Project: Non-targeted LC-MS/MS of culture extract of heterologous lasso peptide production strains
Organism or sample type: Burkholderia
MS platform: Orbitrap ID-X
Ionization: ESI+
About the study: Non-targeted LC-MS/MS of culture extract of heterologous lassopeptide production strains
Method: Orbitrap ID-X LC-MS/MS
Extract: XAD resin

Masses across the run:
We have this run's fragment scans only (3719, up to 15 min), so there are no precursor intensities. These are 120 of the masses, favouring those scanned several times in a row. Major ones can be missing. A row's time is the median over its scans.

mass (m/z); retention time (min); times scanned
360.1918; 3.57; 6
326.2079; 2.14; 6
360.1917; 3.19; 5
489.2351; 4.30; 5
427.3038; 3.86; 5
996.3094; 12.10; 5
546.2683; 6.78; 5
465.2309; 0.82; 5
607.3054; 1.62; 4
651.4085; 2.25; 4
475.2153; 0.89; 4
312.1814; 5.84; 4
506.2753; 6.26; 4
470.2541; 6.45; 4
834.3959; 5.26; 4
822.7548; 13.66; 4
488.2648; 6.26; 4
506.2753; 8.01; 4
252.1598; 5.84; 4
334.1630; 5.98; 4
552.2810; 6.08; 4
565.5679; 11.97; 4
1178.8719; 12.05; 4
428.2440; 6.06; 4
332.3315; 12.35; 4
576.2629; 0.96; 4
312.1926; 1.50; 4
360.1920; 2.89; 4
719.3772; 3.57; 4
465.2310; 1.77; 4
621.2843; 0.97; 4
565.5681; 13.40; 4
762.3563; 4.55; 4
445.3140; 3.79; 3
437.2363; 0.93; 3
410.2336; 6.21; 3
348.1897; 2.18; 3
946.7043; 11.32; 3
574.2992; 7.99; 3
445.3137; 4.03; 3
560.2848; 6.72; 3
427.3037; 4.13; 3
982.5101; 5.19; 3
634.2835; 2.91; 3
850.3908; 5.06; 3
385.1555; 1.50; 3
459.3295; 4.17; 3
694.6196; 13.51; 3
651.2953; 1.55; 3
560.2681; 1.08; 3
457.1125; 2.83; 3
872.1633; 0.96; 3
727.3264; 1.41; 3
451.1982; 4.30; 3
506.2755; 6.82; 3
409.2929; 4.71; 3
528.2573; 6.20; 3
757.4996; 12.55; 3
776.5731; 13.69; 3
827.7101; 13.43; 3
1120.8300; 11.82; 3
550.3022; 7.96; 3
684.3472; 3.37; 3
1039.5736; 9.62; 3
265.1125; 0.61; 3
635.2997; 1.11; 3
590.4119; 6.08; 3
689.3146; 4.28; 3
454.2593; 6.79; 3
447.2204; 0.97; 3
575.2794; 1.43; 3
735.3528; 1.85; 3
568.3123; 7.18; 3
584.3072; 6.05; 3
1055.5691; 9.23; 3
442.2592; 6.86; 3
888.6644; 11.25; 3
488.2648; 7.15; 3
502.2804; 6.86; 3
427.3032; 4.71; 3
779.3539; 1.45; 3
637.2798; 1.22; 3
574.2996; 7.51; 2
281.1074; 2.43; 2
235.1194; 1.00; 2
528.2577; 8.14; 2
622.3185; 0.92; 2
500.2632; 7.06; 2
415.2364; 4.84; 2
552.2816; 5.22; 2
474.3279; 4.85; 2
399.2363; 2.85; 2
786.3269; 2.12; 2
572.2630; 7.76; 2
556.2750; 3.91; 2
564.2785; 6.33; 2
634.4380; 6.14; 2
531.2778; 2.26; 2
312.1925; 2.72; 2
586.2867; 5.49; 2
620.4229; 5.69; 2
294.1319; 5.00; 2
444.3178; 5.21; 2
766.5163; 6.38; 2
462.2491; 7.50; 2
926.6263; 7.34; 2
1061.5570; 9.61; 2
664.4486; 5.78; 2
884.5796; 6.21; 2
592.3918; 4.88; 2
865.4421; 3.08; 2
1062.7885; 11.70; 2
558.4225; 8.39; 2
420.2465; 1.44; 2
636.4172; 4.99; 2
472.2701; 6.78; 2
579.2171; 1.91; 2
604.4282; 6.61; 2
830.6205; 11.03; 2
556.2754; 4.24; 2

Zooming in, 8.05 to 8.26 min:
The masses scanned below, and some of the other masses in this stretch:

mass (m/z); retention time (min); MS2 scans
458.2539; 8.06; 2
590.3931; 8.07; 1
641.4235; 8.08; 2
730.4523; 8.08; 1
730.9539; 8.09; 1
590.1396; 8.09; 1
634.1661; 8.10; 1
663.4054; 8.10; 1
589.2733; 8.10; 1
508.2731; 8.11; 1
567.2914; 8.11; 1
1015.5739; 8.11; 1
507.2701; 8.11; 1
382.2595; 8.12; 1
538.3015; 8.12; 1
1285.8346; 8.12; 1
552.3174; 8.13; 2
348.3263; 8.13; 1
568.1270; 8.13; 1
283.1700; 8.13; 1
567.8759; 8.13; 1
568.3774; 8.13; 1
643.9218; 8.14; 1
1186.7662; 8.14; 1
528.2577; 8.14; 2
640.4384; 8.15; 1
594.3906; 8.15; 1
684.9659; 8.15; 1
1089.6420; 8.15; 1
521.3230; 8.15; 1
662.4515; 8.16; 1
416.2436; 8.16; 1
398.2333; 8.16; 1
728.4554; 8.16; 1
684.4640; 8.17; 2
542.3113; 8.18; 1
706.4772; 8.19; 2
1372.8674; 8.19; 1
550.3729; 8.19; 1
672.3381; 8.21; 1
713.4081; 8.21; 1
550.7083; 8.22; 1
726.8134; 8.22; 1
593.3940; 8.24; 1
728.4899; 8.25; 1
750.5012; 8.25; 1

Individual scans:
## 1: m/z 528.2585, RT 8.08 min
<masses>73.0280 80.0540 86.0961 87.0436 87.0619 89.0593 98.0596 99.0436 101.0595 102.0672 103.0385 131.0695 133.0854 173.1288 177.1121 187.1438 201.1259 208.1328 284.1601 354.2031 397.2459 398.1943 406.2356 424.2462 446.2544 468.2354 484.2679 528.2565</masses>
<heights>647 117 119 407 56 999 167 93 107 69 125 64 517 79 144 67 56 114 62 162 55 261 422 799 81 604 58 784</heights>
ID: Likely formula C27H39NO8 ([M+Na]+, ion C27H39NNaO8+).
Peak formulas, by exact mass: 73.0280 = C3H5O2+; 86.0961 = C5H12N+; 87.0436 = C4H7O2+; 98.0596 = C5H8NO+; 99.0436 = C5H7O2+; 101.0595 = C5H9O2+; 103.0385 = C4H7O3+; 131.0695 = C6H11O3+; 201.1259 = C12H18NaO+; 208.1328 = C12H18NO2+; 354.2031 = C20H29NNaO3+; 398.1943 = C21H29NNaO5+; 406.2356 = C24H33NNaO3+; 424.2462 = C24H35NNaO4+; 446.2544 = C25H36NO6+ loss of C2H3NaO2; 468.2354 = C25H35NNaO6+ loss of C2H4O2; 484.2679 = C26H39NNaO6+ loss of CO2; 528.2565 = precursor

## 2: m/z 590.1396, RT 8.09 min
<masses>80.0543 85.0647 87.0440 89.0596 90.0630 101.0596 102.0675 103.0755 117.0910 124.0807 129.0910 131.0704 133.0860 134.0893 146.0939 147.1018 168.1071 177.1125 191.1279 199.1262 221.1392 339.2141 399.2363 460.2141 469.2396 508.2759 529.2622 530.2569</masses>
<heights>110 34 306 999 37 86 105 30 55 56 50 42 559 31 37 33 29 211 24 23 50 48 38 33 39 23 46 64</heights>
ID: Fragments with one fitting formula: 117.0910 C6H13O2+, 101.0596 C5H9O2+, 89.0596 C4H9O2+, 87.0440 C4H7O2+.

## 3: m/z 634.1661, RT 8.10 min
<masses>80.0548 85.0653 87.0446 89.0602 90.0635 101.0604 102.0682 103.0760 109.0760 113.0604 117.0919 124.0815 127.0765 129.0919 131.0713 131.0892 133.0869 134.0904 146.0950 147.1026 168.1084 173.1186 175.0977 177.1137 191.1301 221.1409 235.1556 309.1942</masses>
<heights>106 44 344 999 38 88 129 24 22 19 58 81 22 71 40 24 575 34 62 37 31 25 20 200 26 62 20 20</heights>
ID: Fragments with one fitting formula: 101.0604 C5H9O2+, 89.0602 C4H9O2+, 87.0446 C4H7O2+.

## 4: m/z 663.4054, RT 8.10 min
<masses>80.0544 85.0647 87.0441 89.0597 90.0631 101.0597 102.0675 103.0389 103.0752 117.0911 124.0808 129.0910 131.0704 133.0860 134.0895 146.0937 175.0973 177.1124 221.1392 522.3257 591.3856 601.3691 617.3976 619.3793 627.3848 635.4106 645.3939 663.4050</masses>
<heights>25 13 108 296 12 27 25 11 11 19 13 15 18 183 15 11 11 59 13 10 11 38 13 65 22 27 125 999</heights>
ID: Likely formula C31H56N6O8 ([M+Na]+, ion C31H56N6NaO8+). Class: Carboxylic acids and derivatives. This ion alone may not settle the call.
Peak formulas, by exact mass: 85.0647 = C5H9O+; 87.0441 = C4H7O2+; 101.0597 = C5H9O2+; 117.0911 = C6H13O2+; 129.0910 = C7H13O2+; 131.0704 = C6H11O3+; 617.3976 = C30H54N6NaO6+ loss of CH2O2; 635.4106 = C30H56N6NaO7+ loss of CO; 645.3939 = C31H54N6NaO7+ loss of H2O; 663.4050 = precursor

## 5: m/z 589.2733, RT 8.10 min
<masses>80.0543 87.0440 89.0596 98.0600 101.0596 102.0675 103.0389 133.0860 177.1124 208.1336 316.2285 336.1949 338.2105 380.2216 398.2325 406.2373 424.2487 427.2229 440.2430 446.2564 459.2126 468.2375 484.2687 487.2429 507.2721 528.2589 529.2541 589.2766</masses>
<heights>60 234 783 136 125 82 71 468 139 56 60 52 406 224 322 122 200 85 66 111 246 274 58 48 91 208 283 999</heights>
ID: Best ion formula, uncertain: C28H42N2NaO10+. This ion alone may not settle the call.
Peak formulas, by exact mass: 87.0440 = C4H7O2+; 89.0596 = C4H9O2+; 98.0600 = C5H8NO+; 101.0596 = C5H9O2+; 103.0389 = C4H7O3+; 177.1124 = C8H17O4+; 208.1336 = C12H18NO2+; 316.2285 = C20H30NO2+; 380.2216 = C24H30NO3+; 398.2325 = C24H32NO4+; 406.2373 = C26H32NO3+; 424.2487 = C26H34NO4+; 440.2430 = C26H34NO5+; 484.2687 = C26H39NNaO6+; 507.2721 = C26H39N2O8+ loss of C2H3NaO2; 528.2589 = C27H39NNaO8+ loss of CH3NO2; 589.2766 = precursor

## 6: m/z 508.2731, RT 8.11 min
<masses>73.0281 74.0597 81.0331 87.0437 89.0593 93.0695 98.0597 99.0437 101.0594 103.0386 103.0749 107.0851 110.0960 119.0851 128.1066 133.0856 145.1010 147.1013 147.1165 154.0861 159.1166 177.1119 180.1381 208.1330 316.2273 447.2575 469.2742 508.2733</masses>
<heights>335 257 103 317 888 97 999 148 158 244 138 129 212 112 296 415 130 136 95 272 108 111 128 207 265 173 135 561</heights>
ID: Candidate ion formulas, none certain: C27H42NO6S+, score 0.78. If C27H42NO6S+: assigned product ions: 447.2575 C26H39O4S+, 316.2273 C20H30NO2+, 208.1330 C12H18NO2+, 180.1381 C11H18NO+, 159.1166 C12H15+, 154.0861 C8H12NO2+, 147.1165 C11H15+, 147.1013 C7H15O3+, 145.1010 C11H13+, 128.1066 C7H14NO+, 119.0851 C9H11+, 110.0960 C7H12N+, 107.0851 C8H11+, 103.0749 C5H11O2+, 103.0386 C4H7O3+, 101.0594 C5H9O2+, 99.0437 C5H7O2+, 98.0597 C5H8NO+, 93.0695 C7H9+, 87.0437 C4H7O2+, 81.0331 C5H5O+, 74.0597 C3H8NO+, 73.0281 C3H5O2+.

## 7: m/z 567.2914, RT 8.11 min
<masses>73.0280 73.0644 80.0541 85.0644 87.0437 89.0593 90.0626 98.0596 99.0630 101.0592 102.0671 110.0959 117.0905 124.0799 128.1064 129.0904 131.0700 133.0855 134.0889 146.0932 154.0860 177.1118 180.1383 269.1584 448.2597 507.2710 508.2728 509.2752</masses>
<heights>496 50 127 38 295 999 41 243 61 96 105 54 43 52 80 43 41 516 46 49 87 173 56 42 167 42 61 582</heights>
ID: Best ion formula, uncertain: C28H43N2O10+.
Peak formulas, by exact mass: 73.0280 = C3H5O2+; 73.0644 = C4H9O+; 87.0437 = C4H7O2+; 89.0593 = C4H9O2+; 98.0596 = C5H8NO+; 101.0592 = C5H9O2+; 110.0959 = C7H12N+; 117.0905 = C6H13O2+; 128.1064 = C7H14NO+; 129.0904 = C7H13O2+; 131.0700 = C6H11O3+; 154.0860 = C8H12NO2+; 177.1118 = C8H17O4+; 180.1383 = C11H18NO+; 507.2710 = C26H39N2O8+ loss of C2H4O2; 509.2752 = C27H41O9+ loss of CH2N2O

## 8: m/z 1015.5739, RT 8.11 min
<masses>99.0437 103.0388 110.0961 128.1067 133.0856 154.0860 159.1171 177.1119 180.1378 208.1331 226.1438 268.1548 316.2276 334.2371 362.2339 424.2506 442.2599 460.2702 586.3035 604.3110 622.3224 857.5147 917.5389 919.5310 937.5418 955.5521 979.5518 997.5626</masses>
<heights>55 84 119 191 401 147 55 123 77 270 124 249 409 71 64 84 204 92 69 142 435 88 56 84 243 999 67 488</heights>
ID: Losses from the precursor: H2O to 997.5626, C2H4O2 to 955.5521. Fragments with one fitting formula: 159.1171 C12H15+, 110.0961 C7H12N+, 103.0388 C4H7O3+.

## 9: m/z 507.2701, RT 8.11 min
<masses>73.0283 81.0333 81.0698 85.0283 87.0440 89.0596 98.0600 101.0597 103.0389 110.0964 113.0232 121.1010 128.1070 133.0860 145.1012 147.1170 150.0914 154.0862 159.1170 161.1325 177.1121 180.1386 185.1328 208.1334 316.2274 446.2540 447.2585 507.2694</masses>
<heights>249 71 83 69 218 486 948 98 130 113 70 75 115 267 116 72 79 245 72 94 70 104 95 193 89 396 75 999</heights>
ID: Fragments with one fitting formula: 161.1325 C12H17+, 159.1170 C12H15+, 154.0862 C8H12NO2+, 150.0914 C9H12NO+, 147.1170 C11H15+, 145.1012 C11H13+, 128.1070 C7H14NO+, 121.1010 C9H13+, 113.0232 C5H5O3+, 110.0964 C7H12N+, 103.0389 C4H7O3+, 101.0597 C5H9O2+, 98.0600 C5H8NO+, 89.0596 C4H9O2+, 87.0440 C4H7O2+, 85.0283 C4H5O2+, 81.0698 C6H9+, 81.0333 C5H5O+, 73.0283 C3H5O2+. Candidate ion formulas, none certain: C26H39N2O8+, score 0.25.

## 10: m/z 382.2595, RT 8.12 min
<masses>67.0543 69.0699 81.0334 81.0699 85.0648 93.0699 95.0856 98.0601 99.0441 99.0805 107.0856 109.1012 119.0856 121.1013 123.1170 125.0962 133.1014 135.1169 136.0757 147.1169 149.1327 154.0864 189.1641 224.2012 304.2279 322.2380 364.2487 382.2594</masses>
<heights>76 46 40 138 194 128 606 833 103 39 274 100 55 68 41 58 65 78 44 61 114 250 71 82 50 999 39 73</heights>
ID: Likely formula C21H35NO5 ([M+H]+, ion C21H36NO5+).
Peak formulas, by exact mass: 67.0543 = C5H7+; 69.0699 = C5H9+; 81.0334 = C5H5O+; 81.0699 = C6H9+; 85.0648 = C5H9O+; 93.0699 = C7H9+; 95.0856 = C7H11+; 98.0601 = C5H8NO+; 99.0441 = C5H7O2+; 107.0856 = C8H11+; 109.1012 = C8H13+; 119.0856 = C9H11+; 121.1013 = C9H13+; 123.1170 = C9H15+; 125.0962 = C8H13O+; 135.1169 = C10H15+; 136.0757 = C8H10NO+; 147.1169 = C11H15+; 149.1327 = C11H17+; 154.0864 = C8H12NO2+; 189.1641 = C14H21+; 224.2012 = C14H26NO+; 304.2279 = C19H30NO2+ loss of C2H6O3; 322.2380 = C19H32NO3+ loss of C2H4O2; 382.2594 = precursor

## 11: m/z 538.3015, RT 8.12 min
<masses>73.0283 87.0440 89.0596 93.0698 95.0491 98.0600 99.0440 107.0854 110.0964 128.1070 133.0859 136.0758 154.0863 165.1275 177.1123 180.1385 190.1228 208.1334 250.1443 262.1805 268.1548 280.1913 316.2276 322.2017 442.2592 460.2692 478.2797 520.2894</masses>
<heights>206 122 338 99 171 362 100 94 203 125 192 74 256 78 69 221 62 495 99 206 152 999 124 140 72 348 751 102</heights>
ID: The ion is C28H44NO9+.
Peak formulas, by exact mass: 73.0283 = C3H5O2+; 87.0440 = C4H7O2+; 89.0596 = C4H9O2+; 93.0698 = C7H9+; 95.0491 = C6H7O+; 98.0600 = C5H8NO+; 99.0440 = C5H7O2+; 107.0854 = C8H11+; 110.0964 = C7H12N+; 128.1070 = C7H14NO+; 136.0758 = C8H10NO+; 154.0863 = C8H12NO2+; 165.1275 = C11H17O+; 177.1123 = C8H17O4+; 180.1385 = C11H18NO+; 190.1228 = C12H16NO+; 208.1334 = C12H18NO2+; 250.1443 = C14H20NO3+; 262.1805 = C16H24NO2+; 268.1548 = C14H22NO4+; 280.1913 = C16H26NO3+; 316.2276 = C20H30NO2+; 322.2017 = C18H28NO4+; 442.2592 = C26H36NO5+; 460.2692 = C26H38NO6+ loss of C2H6O3; 478.2797 = C26H40NO7+ loss of C2H4O2; 520.2894 = C28H42NO8+ loss of H2O

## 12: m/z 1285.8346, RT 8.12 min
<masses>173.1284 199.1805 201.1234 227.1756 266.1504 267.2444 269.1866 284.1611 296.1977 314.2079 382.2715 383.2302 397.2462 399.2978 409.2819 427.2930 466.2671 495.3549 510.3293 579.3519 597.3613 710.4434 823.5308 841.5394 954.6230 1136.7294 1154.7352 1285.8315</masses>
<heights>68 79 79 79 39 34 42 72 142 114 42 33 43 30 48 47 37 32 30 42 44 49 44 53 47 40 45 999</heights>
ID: Fragments with one fitting formula: 173.1284 C8H17N2O2+.

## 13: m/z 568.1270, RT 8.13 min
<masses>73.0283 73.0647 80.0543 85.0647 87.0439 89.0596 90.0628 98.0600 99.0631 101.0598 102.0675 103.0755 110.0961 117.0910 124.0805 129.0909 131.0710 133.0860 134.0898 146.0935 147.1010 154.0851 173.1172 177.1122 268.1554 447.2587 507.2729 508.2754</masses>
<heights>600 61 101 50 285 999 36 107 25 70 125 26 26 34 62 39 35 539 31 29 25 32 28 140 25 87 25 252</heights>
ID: Fragments with one fitting formula: 101.0598 C5H9O2+, 98.0600 C5H8NO+, 89.0596 C4H9O2+, 87.0439 C4H7O2+, 73.0647 C4H9O+, 73.0283 C3H5O2+. Candidate ion formulas, none certain: C31H22NO10+, score 0.11.

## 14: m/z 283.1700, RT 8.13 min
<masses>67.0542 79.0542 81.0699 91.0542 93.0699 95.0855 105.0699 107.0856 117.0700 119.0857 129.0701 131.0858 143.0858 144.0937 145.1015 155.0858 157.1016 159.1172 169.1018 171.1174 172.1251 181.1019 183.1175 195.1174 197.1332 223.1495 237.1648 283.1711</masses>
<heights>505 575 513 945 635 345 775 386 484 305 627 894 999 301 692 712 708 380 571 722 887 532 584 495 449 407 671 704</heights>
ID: The ion is C19H23O2+.
Peak formulas, by exact mass: 67.0542 = C5H7+; 79.0542 = C6H7+; 81.0699 = C6H9+; 91.0542 = C7H7+; 93.0699 = C7H9+; 95.0855 = C7H11+; 105.0699 = C8H9+; 107.0856 = C8H11+; 117.0700 = C9H9+; 119.0857 = C9H11+; 129.0701 = C10H9+; 131.0858 = C10H11+; 143.0858 = C11H11+; 144.0937 = C11H12+•; 145.1015 = C11H13+; 155.0858 = C12H11+; 157.1016 = C12H13+; 159.1172 = C12H15+; 169.1018 = C13H13+; 171.1174 = C13H15+; 172.1251 = C13H16+•; 181.1019 = C14H13+; 183.1175 = C14H15+; 195.1174 = C15H15+ loss of C4H8O2; 197.1332 = C15H17+ loss of C4H6O2; 237.1648 = C18H21+ loss of CH2O2; 283.1711 = precursor

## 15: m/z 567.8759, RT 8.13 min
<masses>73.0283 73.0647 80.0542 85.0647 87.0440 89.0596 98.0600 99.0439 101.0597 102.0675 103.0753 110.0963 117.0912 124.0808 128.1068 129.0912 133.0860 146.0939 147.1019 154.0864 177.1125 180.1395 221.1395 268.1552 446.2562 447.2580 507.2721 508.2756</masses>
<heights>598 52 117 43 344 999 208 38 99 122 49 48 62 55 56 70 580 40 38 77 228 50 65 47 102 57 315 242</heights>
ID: Fragments with one fitting formula: 154.0864 C8H12NO2+, 129.0912 C7H13O2+, 128.1068 C7H14NO+, 117.0912 C6H13O2+, 101.0597 C5H9O2+, 98.0600 C5H8NO+, 89.0596 C4H9O2+, 87.0440 C4H7O2+, 73.0647 C4H9O+, 73.0283 C3H5O2+.

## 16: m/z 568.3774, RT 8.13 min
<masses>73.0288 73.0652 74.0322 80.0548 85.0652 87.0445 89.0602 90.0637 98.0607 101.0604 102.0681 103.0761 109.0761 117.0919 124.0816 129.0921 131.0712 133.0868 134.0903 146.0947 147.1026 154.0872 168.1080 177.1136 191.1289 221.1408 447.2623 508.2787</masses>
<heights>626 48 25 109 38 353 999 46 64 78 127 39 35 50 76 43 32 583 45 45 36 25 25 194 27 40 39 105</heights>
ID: Fragments with one fitting formula: 101.0604 C5H9O2+, 98.0607 C5H8NO+, 89.0602 C4H9O2+, 87.0445 C4H7O2+, 73.0288 C3H5O2+.

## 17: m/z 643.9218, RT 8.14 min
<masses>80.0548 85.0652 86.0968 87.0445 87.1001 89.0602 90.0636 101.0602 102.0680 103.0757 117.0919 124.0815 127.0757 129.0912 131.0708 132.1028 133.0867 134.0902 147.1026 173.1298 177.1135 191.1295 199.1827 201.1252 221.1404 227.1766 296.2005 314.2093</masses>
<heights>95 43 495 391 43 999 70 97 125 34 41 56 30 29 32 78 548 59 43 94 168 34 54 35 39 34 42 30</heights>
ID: Fragments with one fitting formula: 101.0602 C5H9O2+, 89.0602 C4H9O2+, 87.0445 C4H7O2+, 86.0968 C5H12N+.

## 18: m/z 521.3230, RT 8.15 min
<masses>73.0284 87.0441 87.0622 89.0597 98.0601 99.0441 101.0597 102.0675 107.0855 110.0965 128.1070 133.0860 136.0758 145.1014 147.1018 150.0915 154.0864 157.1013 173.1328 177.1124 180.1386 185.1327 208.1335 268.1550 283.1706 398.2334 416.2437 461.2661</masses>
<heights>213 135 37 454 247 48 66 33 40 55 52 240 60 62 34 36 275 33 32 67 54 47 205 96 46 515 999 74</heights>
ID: Best ion formula, uncertain: C28H45N2O7+.
Peak formulas, by exact mass: 73.0284 = C3H5O2+; 87.0441 = C4H7O2+; 98.0601 = C5H8NO+; 99.0441 = C5H7O2+; 101.0597 = C5H9O2+; 107.0855 = C8H11+; 110.0965 = C7H12N+; 128.1070 = C7H14NO+; 136.0758 = C8H10NO+; 145.1014 = C11H13+; 154.0864 = C8H12NO2+; 180.1386 = C11H18NO+; 185.1327 = C14H17+; 208.1335 = C12H18NO2+; 268.1550 = C14H22NO4+; 283.1706 = C19H23O2+; 416.2437 = C24H34NO5+; 461.2661 = C25H37N2O6+ loss of C3H8O

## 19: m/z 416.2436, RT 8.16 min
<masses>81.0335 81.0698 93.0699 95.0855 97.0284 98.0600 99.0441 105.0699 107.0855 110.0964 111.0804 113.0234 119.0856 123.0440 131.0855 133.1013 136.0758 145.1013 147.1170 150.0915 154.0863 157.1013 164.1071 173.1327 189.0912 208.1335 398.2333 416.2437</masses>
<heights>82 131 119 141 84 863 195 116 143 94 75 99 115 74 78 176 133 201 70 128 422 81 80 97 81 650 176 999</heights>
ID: Best ion formula, uncertain: C24H34NO5+.
Peak formulas, by exact mass: 81.0335 = C5H5O+; 81.0698 = C6H9+; 93.0699 = C7H9+; 95.0855 = C7H11+; 97.0284 = C5H5O2+; 98.0600 = C5H8NO+; 99.0441 = C5H7O2+; 105.0699 = C8H9+; 107.0855 = C8H11+; 110.0964 = C7H12N+; 111.0804 = C7H11O+; 113.0234 = C5H5O3+; 119.0856 = C9H11+; 123.0440 = C7H7O2+; 131.0855 = C10H11+; 136.0758 = C8H10NO+; 145.1013 = C11H13+; 147.1170 = C11H15+; 150.0915 = C9H12NO+; 154.0863 = C8H12NO2+; 157.1013 = C12H13+; 164.1071 = C10H14NO+; 173.1327 = C13H17+; 189.0912 = C12H13O2+; 208.1335 = C12H18NO2+; 398.2333 = C24H32NO4+ loss of H2O; 416.2437 = precursor

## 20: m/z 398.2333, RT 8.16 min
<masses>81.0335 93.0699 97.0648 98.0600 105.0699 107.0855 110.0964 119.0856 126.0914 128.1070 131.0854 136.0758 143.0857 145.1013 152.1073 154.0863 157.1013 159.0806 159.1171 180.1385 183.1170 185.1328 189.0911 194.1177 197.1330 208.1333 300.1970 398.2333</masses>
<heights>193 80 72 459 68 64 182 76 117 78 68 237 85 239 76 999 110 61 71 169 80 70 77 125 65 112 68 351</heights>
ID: Best ion formula, uncertain: C24H32NO4+.
Peak formulas, by exact mass: 81.0335 = C5H5O+; 93.0699 = C7H9+; 97.0648 = C6H9O+; 98.0600 = C5H8NO+; 105.0699 = C8H9+; 107.0855 = C8H11+; 110.0964 = C7H12N+; 119.0856 = C9H11+; 126.0914 = C7H12NO+; 128.1070 = C7H14NO+; 131.0854 = C10H11+; 136.0758 = C8H10NO+; 143.0857 = C11H11+; 145.1013 = C11H13+; 152.1073 = C9H14NO+; 154.0863 = C8H12NO2+; 157.1013 = C12H13+; 159.0806 = C11H11O+; 159.1171 = C12H15+; 180.1385 = C11H18NO+; 183.1170 = C14H15+; 185.1328 = C14H17+; 189.0911 = C12H13O2+; 194.1177 = C11H16NO2+; 197.1330 = C15H17+; 208.1333 = C12H18NO2+; 300.1970 = C19H26NO2+ loss of C5H6O2; 398.2333 = precursor

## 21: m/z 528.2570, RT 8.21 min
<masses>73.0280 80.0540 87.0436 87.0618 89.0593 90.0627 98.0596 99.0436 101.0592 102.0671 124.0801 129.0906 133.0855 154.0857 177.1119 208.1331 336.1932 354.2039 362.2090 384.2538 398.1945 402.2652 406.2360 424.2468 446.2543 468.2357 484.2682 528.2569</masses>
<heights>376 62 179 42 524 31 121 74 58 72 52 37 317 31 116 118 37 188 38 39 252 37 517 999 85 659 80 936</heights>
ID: Likely formula C27H39NO8 ([M+Na]+, ion C27H39NNaO8+).
Peak formulas, by exact mass: 73.0280 = C3H5O2+; 87.0436 = C4H7O2+; 98.0596 = C5H8NO+; 99.0436 = C5H7O2+; 101.0592 = C5H9O2+; 208.1331 = C12H18NO2+; 354.2039 = C20H29NNaO3+; 398.1945 = C21H29NNaO5+; 406.2360 = C24H33NNaO3+; 446.2543 = C25H36NO6+ loss of C2H3NaO2; 468.2357 = C25H35NNaO6+ loss of C2H4O2; 484.2682 = C26H39NNaO6+ loss of CO2; 528.2569 = precursor

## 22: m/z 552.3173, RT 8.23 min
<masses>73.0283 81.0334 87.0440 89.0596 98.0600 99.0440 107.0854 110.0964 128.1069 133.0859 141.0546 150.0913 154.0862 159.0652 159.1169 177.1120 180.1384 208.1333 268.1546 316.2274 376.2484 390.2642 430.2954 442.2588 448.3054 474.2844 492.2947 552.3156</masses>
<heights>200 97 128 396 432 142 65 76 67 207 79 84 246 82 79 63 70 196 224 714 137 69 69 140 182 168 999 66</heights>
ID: The ion is C29H46NO9+.
Peak formulas, by exact mass: 73.0283 = C3H5O2+; 81.0334 = C5H5O+; 87.0440 = C4H7O2+; 89.0596 = C4H9O2+; 98.0600 = C5H8NO+; 99.0440 = C5H7O2+; 107.0854 = C8H11+; 110.0964 = C7H12N+; 128.1069 = C7H14NO+; 141.0546 = C7H9O3+; 150.0913 = C9H12NO+; 154.0862 = C8H12NO2+; 159.0652 = C7H11O4+; 159.1169 = C12H15+; 177.1120 = C8H17O4+; 180.1384 = C11H18NO+; 208.1333 = C12H18NO2+; 268.1546 = C14H22NO4+; 316.2274 = C20H30NO2+; 376.2484 = C22H34NO4+; 390.2642 = C23H36NO4+; 430.2954 = C26H40NO4+; 442.2588 = C26H36NO5+; 448.3054 = C26H42NO5+; 474.2844 = C27H40NO6+ loss of C2H6O3; 492.2947 = C27H42NO7+ loss of C2H4O2; 552.3156 = precursor

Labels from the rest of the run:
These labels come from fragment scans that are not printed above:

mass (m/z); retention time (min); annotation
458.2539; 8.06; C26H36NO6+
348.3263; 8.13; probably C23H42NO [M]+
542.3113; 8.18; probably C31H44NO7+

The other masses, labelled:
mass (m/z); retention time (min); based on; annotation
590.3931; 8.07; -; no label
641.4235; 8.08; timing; probably [M+H]+ of the molecule that gives 663.4054 (C31H56N6O8)
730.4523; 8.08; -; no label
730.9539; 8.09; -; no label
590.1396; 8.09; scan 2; no label
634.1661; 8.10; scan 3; no label
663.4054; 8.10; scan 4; probably C31H56N6O8 [M+Na]+
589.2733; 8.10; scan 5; tentatively C28H42N2NaO10+
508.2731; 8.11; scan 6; no label
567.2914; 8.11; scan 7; tentatively C28H43N2O10+
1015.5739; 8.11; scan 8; no label
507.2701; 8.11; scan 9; no label
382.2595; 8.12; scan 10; probably C21H35NO5 [M+H]+
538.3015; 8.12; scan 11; C28H44NO9+
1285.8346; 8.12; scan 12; no label
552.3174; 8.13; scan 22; C29H46NO9+
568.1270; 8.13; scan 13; no label
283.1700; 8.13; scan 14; C19H23O2+
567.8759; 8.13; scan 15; no label
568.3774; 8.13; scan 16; no label
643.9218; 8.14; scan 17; no label
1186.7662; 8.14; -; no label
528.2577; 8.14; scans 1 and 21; probably C27H39NO8 [M+Na]+
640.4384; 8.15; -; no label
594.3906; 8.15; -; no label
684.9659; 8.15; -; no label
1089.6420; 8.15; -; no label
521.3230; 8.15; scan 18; tentatively C28H45N2O7+
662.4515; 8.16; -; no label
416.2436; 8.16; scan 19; tentatively C24H34NO5+
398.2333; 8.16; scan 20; tentatively C24H32NO4+
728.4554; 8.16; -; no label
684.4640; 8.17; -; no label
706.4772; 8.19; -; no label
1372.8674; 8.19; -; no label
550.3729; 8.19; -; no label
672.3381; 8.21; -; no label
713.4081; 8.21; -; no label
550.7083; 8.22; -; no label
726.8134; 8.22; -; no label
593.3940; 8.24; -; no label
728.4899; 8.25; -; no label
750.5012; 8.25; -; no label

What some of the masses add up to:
- At 8.10 min, 2 masses probably come from one molecule, C31H56N6O8: 663.4054 [M+Na]+ and 641.4235 [M+H]+.